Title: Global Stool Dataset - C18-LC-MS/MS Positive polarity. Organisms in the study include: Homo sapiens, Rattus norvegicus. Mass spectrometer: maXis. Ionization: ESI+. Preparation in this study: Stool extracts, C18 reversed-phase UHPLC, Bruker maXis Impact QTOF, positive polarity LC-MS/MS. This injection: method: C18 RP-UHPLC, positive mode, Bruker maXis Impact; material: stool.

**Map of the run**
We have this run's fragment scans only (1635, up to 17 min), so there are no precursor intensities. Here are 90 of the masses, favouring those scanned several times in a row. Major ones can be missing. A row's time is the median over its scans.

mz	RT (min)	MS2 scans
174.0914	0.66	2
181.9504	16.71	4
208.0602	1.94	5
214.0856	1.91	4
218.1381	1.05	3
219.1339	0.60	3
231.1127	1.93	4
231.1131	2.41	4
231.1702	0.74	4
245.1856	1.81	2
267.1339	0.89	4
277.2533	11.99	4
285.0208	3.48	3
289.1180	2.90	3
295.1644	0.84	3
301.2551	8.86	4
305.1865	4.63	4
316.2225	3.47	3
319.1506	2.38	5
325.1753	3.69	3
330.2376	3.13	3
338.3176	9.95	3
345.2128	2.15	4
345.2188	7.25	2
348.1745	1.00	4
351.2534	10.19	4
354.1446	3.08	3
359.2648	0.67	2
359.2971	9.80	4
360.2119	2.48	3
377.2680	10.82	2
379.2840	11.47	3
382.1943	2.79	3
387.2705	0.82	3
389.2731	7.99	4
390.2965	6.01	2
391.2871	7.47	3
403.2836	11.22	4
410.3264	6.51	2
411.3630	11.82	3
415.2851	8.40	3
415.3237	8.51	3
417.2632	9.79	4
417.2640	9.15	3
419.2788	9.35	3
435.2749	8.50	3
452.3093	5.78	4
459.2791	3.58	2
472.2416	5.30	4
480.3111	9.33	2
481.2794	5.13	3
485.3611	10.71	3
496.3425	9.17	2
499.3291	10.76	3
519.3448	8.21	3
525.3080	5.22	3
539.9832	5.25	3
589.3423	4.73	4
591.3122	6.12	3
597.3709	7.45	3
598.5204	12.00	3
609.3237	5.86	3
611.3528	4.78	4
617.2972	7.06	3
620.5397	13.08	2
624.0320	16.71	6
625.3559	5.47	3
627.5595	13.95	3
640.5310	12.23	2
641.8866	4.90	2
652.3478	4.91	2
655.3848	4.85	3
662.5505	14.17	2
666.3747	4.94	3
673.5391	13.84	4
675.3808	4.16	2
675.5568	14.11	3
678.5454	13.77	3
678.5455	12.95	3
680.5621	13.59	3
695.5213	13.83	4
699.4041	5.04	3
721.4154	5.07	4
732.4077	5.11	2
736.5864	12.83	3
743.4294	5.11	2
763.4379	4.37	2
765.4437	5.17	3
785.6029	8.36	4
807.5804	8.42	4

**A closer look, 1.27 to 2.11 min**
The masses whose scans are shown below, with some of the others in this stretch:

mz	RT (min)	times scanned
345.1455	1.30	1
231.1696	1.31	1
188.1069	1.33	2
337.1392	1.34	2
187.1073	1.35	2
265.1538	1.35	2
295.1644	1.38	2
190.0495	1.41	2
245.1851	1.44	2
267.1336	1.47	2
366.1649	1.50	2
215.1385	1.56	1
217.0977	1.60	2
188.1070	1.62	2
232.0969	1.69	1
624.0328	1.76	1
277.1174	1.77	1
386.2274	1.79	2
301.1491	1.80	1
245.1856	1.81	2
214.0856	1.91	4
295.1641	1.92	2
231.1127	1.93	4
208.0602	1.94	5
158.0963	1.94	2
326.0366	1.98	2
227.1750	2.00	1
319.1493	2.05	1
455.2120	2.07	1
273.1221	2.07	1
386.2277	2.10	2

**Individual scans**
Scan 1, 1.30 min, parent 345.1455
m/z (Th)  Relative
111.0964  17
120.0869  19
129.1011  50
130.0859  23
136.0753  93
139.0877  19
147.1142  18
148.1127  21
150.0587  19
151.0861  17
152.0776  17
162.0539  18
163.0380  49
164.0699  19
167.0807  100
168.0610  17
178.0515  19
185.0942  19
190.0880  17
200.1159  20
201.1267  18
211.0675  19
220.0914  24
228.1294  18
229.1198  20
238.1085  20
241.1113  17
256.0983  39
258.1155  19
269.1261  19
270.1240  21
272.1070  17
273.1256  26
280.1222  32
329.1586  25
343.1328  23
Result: Tentatively Tyr-Tyr, NC(Cc1ccc(O)cc1)C(=O)NC(Cc1ccc(O)cc1)C(=O)O or a related isomer (C18H20N2O5, [M+H]+). A better scan would help confirm this. (p = 0.50).
Fragment ions:
  273.1256 = C15H17N2O3+ (C3H4O2 lost)
  258.1155 = C15H16NO3+ (C3H5NO2 lost)
  256.0983 = C15H14NO3+ (C3H7NO2 lost)
  238.1085 = C12H16NO4+ (C6H5NO lost)
  229.1198 = C10H17N2O4+ (C8H4O lost)
  201.1267 = C14H17O+ (C4H4N2O4 lost)
  190.0880 = C11H12NO2+ (C7H9NO3 lost)
  185.0942 = C8H13N2O3+ (C10H8O2 lost)
  178.0515 = C9H8NO3+ (C9H13NO2 lost)
  167.0807 = C8H11N2O2+ (C10H10O3 lost)
  164.0699 = C9H10NO2+ (C9H11NO3 lost)
  163.0380 = C9H7O3+ (C9H14N2O2 lost)
  162.0539 = C9H8NO2+ (C9H13NO3 lost)
  151.0861 = C8H11N2O+ (C10H10O4 lost)
  148.1127 = C10H14N+ (C8H7NO5 lost)
  147.1142 = C6H15N2O2+ (C12H6O3 lost)
  139.0877 = C7H11N2O+
  136.0753 = C8H10NO+
  130.0859 = C6H12NO2+
  129.1011 = C6H13N2O+
Candidates for C18H20N2O5 [M+H]+, with the chance of each:
  28% Tyr-Tyr, NC(Cc1ccc(O)cc1)C(=O)NC(Cc1ccc(O)cc1)C(=O)O
  72% not listed

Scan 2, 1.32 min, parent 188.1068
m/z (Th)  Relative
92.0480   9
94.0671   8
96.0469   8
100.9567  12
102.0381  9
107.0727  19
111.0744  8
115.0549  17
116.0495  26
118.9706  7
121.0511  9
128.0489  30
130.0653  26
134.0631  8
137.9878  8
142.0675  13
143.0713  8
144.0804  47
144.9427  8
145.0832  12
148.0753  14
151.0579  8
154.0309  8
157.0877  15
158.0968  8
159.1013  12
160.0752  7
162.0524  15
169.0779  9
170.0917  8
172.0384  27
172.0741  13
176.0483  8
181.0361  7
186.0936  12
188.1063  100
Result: Best ion formula, uncertain: C12H14NO+.

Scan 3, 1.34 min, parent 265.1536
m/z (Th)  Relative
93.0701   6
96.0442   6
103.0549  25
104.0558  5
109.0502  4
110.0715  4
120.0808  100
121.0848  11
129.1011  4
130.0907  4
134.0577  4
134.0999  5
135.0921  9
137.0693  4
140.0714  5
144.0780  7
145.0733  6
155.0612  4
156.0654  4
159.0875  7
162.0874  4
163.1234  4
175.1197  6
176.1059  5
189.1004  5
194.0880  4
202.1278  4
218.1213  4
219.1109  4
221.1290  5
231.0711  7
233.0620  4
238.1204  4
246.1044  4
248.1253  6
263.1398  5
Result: Best ion formula, uncertain: C14H21N2O3+. (p = 0.55). Likely class: Carboxylic acids and derivatives.
Fragment ions:
  221.1290 = C12H17N2O2+ (C2H4O lost)
  176.1059 = C11H14NO+ (C3H7NO2 lost)
  163.1234 = C10H15N2+ (C4H6O3 lost)
  140.0714 = C7H10NO2+ (C7H11NO lost)
  135.0921 = C8H11N2+ (C6H10O3 lost)
  120.0808 = C8H10N+ (C6H11NO3 lost)
  103.0549 = C8H7+ (C6H14N2O3 lost)
  96.0442 = C5H6NO+ (C9H15NO2 lost)
  93.0701 = C7H9+ (C7H12N2O3 lost)

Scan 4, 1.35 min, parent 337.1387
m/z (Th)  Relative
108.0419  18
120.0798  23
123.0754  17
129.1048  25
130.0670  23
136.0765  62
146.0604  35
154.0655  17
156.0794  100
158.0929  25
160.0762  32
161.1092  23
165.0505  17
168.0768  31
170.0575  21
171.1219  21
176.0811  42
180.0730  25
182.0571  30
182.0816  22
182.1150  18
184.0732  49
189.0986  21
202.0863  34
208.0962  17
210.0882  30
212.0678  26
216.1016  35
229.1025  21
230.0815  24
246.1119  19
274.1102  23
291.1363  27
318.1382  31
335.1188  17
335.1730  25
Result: Ranked ion formulas (unconfirmed): C16H21N2O6+, score 0.29. Losses from the precursor: C5H7NO3 to 208.0962.

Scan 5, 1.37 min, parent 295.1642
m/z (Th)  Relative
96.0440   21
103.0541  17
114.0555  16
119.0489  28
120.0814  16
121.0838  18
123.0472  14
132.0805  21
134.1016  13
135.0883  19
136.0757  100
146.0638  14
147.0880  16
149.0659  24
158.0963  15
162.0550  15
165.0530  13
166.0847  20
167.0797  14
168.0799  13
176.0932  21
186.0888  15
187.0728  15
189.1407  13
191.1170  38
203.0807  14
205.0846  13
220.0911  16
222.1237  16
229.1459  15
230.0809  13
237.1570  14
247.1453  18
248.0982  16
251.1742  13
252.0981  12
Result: C15H23N2O4+; most likely C15H22N2O4 as [M+H]+. No structure assigned. A better scan would help confirm this. (p = 0.81).
Fragment ions:
  251.1742 = C14H23N2O2+ (CO2 lost)
  247.1453 = C14H19N2O2+ (CH4O2 lost)
  229.1459 = C12H21O4+ (C3H2N2 lost)
  205.0846 = C12H13O3+ (C3H10N2O lost)
  191.1170 = C11H15N2O+ (C4H8O3 lost)
  189.1407 = C12H17N2+ (C3H6O4 lost)
  187.0728 = C7H11N2O4+ (C8H12 lost)
  176.0932 = C7H14NO4+ (C8H9N lost)
  168.0799 = C12H10N+
  162.0550 = C9H8NO2+ (C6H15NO2 lost)
  158.0963 = C11H12N+ (C4H11NO4 lost)
  136.0757 = C8H10NO+ (C7H13NO3 lost)
  132.0805 = C9H10N+ (C6H13NO4 lost)
  120.0814 = C8H10N+ (C7H13NO4 lost)
  119.0489 = C8H7O+ (C7H16N2O3 lost)
  114.0555 = C5H8NO2+ (C10H15NO2 lost)
  103.0541 = C8H7+ (C7H16N2O4 lost)
  96.0440 = C5H6NO+ (C10H17NO3 lost)

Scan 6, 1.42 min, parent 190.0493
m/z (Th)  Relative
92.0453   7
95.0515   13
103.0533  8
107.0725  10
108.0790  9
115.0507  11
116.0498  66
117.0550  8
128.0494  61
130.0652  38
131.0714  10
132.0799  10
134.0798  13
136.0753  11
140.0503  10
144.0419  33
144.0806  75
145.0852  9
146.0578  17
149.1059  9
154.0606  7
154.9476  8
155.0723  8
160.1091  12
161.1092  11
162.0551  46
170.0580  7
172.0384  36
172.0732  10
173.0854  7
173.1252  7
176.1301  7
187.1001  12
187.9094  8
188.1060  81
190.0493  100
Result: The ion is C10H8NO3+. A better scan would help confirm this.

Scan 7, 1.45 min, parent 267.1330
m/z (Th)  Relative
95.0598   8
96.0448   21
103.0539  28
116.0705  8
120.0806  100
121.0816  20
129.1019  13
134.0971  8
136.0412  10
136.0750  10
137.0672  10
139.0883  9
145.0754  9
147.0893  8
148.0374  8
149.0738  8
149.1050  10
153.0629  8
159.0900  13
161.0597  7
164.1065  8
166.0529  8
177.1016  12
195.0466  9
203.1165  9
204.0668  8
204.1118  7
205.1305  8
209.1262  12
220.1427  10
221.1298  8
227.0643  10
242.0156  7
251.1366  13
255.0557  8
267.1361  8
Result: Ranked ion formulas (unconfirmed): C13H19N2O4+, score 0.36. By mass alone: 116.0705 C5H10NO2+.

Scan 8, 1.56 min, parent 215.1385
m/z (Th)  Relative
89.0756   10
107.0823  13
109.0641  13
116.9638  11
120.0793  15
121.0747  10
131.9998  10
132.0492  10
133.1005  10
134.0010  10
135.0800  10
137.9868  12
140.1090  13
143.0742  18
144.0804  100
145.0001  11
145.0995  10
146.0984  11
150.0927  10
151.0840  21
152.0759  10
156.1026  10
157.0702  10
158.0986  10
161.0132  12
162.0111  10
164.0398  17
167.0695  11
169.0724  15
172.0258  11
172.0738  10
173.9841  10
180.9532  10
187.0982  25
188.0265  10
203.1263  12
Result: Ranked ion formulas (unconfirmed): C10H19N2O3+, score 0.08.

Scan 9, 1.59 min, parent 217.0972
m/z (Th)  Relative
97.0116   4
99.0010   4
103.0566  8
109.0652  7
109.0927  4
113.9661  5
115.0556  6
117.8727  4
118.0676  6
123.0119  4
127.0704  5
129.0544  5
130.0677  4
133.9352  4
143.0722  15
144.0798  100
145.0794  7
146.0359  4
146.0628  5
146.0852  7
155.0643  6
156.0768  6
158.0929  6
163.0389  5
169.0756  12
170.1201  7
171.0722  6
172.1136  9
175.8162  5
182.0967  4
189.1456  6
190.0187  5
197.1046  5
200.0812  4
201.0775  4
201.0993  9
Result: Best ion formula, uncertain: C12H13N2O2+. (p = 0.66).
Fragment ions:
  169.0756 = C11H9N2+ (CH4O2 lost)
  144.0798 = C10H10N+ (C2H3NO2 lost)
  115.0556 = C9H7+ (C3H6N2O2 lost)
  109.0652 = C7H9O+ (C5H4N2O lost)

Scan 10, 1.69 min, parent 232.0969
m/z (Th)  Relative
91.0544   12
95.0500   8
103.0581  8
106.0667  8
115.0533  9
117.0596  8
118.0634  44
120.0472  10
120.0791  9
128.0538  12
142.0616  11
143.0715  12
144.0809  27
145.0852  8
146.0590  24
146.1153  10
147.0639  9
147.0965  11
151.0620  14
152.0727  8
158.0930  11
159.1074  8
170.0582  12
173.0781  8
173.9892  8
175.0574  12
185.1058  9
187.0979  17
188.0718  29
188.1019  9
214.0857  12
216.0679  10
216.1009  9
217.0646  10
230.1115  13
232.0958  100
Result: Best ion formula, uncertain: C11H15NNaO3+. A better scan would help confirm this. (p = 0.79).
Fragment ions:
  232.0958 = precursor
  214.0857 = C11H13NNaO2+ (H2O lost)
  170.0582 = C9H9NNaO+ (C2H6O2 lost)
  158.0930 = C9H13NNa+ (C2H2O3 lost)
  152.0727 = C8H10NO2+ (C3H5NaO lost)
  144.0809 = C10H10N+
  143.0715 = C7H11O3+ (C4H4NNa lost)
  142.0616 = C8H9NNa+ (C3H6O3 lost)
  120.0791 = C6H11NNa+ (C5H4O3 lost)
  118.0634 = C6H9NNa+ (C5H6O3 lost)
  106.0667 = C7H8N+ (C4H7NaO3 lost)
  95.0500 = C6H7O+ (C5H8NNaO2 lost)
  91.0544 = C7H7+ (C4H8NNaO3 lost)

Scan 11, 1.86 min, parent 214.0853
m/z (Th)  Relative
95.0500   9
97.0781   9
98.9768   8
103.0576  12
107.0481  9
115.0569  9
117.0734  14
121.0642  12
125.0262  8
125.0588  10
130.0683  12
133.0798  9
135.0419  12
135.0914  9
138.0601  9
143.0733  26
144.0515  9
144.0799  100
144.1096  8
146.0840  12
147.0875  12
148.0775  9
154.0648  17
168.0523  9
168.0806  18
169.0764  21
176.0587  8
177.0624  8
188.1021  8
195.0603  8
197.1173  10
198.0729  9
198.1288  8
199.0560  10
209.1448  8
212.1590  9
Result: Ranked ion formulas (unconfirmed): C13H12NO2+, score 0.41. Losses from the precursor: CH2O2 to 168.0806, C2H4O2 to 154.0648. By mass alone: 97.0781 C5H9N2+.

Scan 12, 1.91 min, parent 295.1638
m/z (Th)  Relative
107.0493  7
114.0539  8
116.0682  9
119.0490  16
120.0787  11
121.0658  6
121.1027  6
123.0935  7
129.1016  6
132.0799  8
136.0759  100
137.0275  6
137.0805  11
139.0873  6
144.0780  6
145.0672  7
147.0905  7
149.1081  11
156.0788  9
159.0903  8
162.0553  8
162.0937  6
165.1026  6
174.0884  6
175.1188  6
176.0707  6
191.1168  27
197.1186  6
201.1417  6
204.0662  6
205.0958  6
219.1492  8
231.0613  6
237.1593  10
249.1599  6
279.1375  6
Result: Best ion formula, uncertain: C15H23N2O4+. A better scan would help confirm this. (p = 0.70).
Fragment ions:
  279.1375 = C14H19N2O4+ (CH4 lost)
  249.1599 = C14H21N2O2+ (CH2O2 lost)
  237.1593 = C13H21N2O2+ (C2H2O2 lost)
  219.1492 = C13H19N2O+ (C2H4O3 lost)
  205.0958 = C11H13N2O2+ (C4H10O2 lost)
  201.1417 = C13H17N2+ (C2H6O4 lost)
  197.1186 = C11H17O3+ (C4H6N2O lost)
  191.1168 = C11H15N2O+ (C4H8O3 lost)
  176.0707 = C10H10NO2+ (C5H13NO2 lost)
  165.1026 = C9H13N2O+ (C6H10O3 lost)
  162.0937 = C10H12NO+ (C5H11NO3 lost)
  162.0553 = C9H8NO2+ (C6H15NO2 lost)
  149.1081 = C9H13N2+ (C6H10O4 lost)
  147.0905 = C9H11N2+ (C6H12O4 lost)
  145.0672 = C10H9O+ (C5H14N2O3 lost)
  139.0873 = C7H11N2O+ (C8H12O3 lost)
  136.0759 = C8H10NO+ (C7H13NO3 lost)
  132.0799 = C9H10N+ (C6H13NO4 lost)
  129.1016 = C6H13N2O+ (C9H10O3 lost)
  123.0935 = C7H11N2+ (C8H12O4 lost)
  121.1027 = C9H13+ (C6H10N2O4 lost)
  121.0658 = C8H9O+ (C7H14N2O3 lost)
  119.0490 = C8H7O+ (C7H16N2O3 lost)
  114.0539 = C5H8NO2+ (C10H15NO2 lost)
  107.0493 = C7H7O+ (C8H16N2O3 lost)

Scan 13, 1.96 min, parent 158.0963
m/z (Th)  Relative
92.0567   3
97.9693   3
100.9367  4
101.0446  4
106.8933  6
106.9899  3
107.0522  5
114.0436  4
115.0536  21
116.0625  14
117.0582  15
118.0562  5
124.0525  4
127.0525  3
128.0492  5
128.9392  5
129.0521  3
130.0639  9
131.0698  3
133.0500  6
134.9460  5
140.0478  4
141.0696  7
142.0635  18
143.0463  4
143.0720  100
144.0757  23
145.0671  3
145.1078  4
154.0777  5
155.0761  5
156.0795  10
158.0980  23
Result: C11H12N+; most likely C11H11N as [M+H]+. No structure assigned. A better scan would help confirm this. (p = 0.72).
Fragment ions:
  158.0980 = precursor
  141.0696 = C11H9+ (NH3 lost)
  130.0639 = C9H8N+ (C2H4 lost)
  128.0492 = C9H6N+ (C2H6 lost)
  115.0536 = C9H7+ (C2H5N lost)

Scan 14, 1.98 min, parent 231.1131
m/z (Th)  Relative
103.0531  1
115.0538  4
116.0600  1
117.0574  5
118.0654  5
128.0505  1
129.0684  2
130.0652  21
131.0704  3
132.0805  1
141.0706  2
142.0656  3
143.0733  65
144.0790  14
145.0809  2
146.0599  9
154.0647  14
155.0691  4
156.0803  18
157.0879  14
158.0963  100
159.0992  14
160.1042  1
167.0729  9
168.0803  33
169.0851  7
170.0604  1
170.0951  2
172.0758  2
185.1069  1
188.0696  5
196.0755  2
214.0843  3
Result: C13H14N2O2, seen as [M+H]+. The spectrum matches Tetrahydroharman-3-carboxylic acid, C(=O)(O)C1Cc2c([nH]c3ccccc23)C(C)N1 (MSI level 2).
Fragment ions:
  168.0803 = C12H10N+ (CH5NO2 lost)
  158.0963 = C11H12N+ (C2H3NO2 lost)
  156.0803 = C11H10N+ (C2H5NO2 lost)
  154.0647 = C11H8N+ (C2H7NO2 lost)
  146.0599 = C9H8NO+ (C4H7NO lost)
  142.0656 = C10H8N+ (C3H7NO2 lost)
  141.0706 = C11H9+ (C2H6N2O2 lost)
  130.0652 = C9H8N+ indolylmethyl (quinolinium)
  128.0505 = C9H6N+ (C4H9NO2 lost)
  118.0654 = C8H8N+ (C5H7NO2 lost)
  115.0538 = C9H7+ (C4H8N2O2 lost)

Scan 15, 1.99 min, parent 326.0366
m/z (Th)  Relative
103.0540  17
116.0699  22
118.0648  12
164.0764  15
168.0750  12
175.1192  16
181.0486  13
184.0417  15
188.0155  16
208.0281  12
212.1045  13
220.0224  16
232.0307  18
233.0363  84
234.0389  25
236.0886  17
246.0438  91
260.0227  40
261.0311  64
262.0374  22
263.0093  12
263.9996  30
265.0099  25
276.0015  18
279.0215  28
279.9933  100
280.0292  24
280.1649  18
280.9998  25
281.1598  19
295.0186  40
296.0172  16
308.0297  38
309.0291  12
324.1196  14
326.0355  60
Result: Best ion formula, uncertain: C11H12N5O3S2+. (p = 0.88).
Fragment ions:
  326.0355 = precursor
  308.0297 = C11H10N5O2S2+ (H2O lost)
  276.0015 = C10H6N5OS2+
  263.9996 = C9H6N5OS2+ (C2H6O2 lost)
  263.0093 = C10H7N4OS2+ (CH5NO2 lost)
  260.0227 = C10H6N5O2S+
  246.0438 = C10H8N5OS+ (CH4O2S lost)
  118.0648 = C8H8N+
  103.0540 = C8H7+

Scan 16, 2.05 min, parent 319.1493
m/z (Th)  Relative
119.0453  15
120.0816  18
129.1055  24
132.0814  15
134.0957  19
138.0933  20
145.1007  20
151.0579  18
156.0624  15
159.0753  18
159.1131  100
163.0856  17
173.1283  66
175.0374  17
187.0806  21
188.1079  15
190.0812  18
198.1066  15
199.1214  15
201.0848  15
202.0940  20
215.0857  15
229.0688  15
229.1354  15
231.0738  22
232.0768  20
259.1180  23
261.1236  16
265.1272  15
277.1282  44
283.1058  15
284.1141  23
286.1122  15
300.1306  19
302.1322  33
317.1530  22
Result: Ranked ion formulas (unconfirmed): C17H23N2O2S+, score 0.18. Losses from the precursor: H2O + NH3 to 284.1141.

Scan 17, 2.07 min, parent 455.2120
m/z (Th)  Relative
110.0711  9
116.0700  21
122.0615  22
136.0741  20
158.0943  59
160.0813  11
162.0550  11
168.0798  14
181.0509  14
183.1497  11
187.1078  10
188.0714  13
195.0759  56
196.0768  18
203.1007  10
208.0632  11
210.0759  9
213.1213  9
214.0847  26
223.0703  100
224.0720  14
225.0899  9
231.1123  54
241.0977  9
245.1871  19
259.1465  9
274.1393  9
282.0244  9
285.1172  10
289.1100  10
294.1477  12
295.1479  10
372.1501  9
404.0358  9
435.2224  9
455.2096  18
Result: By mass alone: 116.0700 C5H10NO2+.

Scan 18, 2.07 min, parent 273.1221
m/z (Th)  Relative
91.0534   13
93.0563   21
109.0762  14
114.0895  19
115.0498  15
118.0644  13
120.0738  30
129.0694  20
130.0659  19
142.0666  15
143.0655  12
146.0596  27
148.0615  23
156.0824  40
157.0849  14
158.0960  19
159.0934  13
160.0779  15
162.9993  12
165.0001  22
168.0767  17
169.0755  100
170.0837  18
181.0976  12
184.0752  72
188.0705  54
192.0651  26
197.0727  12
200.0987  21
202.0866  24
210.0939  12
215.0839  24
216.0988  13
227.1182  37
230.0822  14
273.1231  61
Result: Ranked ion formulas (unconfirmed): C15H17N2O3+, score 0.26. Losses from the precursor: CH2O2 to 227.1182, C6H12O6 to 93.0563.

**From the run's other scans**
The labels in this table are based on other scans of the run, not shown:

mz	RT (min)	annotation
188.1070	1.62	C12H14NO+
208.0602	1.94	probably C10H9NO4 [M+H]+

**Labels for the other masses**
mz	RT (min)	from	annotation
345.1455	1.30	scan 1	tentatively Tyr-Tyr or an isomer, C18H20N2O5 [M+H]+
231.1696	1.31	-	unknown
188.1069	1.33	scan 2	tentatively C12H14NO+
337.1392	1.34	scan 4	unknown
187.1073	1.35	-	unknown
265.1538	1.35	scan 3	tentatively C14H21N2O3+
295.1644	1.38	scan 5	probably C15H22N2O4 [M+H]+
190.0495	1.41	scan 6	probably C10H8NO3+
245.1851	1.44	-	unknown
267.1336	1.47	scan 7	unknown
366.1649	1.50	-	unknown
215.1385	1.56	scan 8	unknown
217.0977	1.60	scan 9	tentatively C12H13N2O2+
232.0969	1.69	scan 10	tentatively C11H15NNaO3+
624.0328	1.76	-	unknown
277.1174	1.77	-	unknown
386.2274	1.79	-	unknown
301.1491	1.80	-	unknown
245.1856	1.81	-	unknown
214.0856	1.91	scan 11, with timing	probably [M+H-NH3]+ of the molecule that gives 231.1127 (putatively Tetrahydroharman-3-carboxylic acid)
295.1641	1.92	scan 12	tentatively C15H23N2O4+
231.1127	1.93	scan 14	putatively Tetrahydroharman-3-carboxylic acid, C13H14N2O2 [M+H]+
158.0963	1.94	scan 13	probably C11H11N [M+H]+
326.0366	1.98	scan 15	tentatively C11H12N5O3S2+
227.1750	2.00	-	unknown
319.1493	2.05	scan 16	unknown
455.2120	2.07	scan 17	unknown
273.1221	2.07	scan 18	unknown
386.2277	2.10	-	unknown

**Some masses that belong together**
- At 1.93 min, 2 masses probably come from one molecule, putatively Tetrahydroharman-3-carboxylic acid (C13H14N2O2): 231.1127 [M+H]+ and 214.0856 [M+H-NH3]+.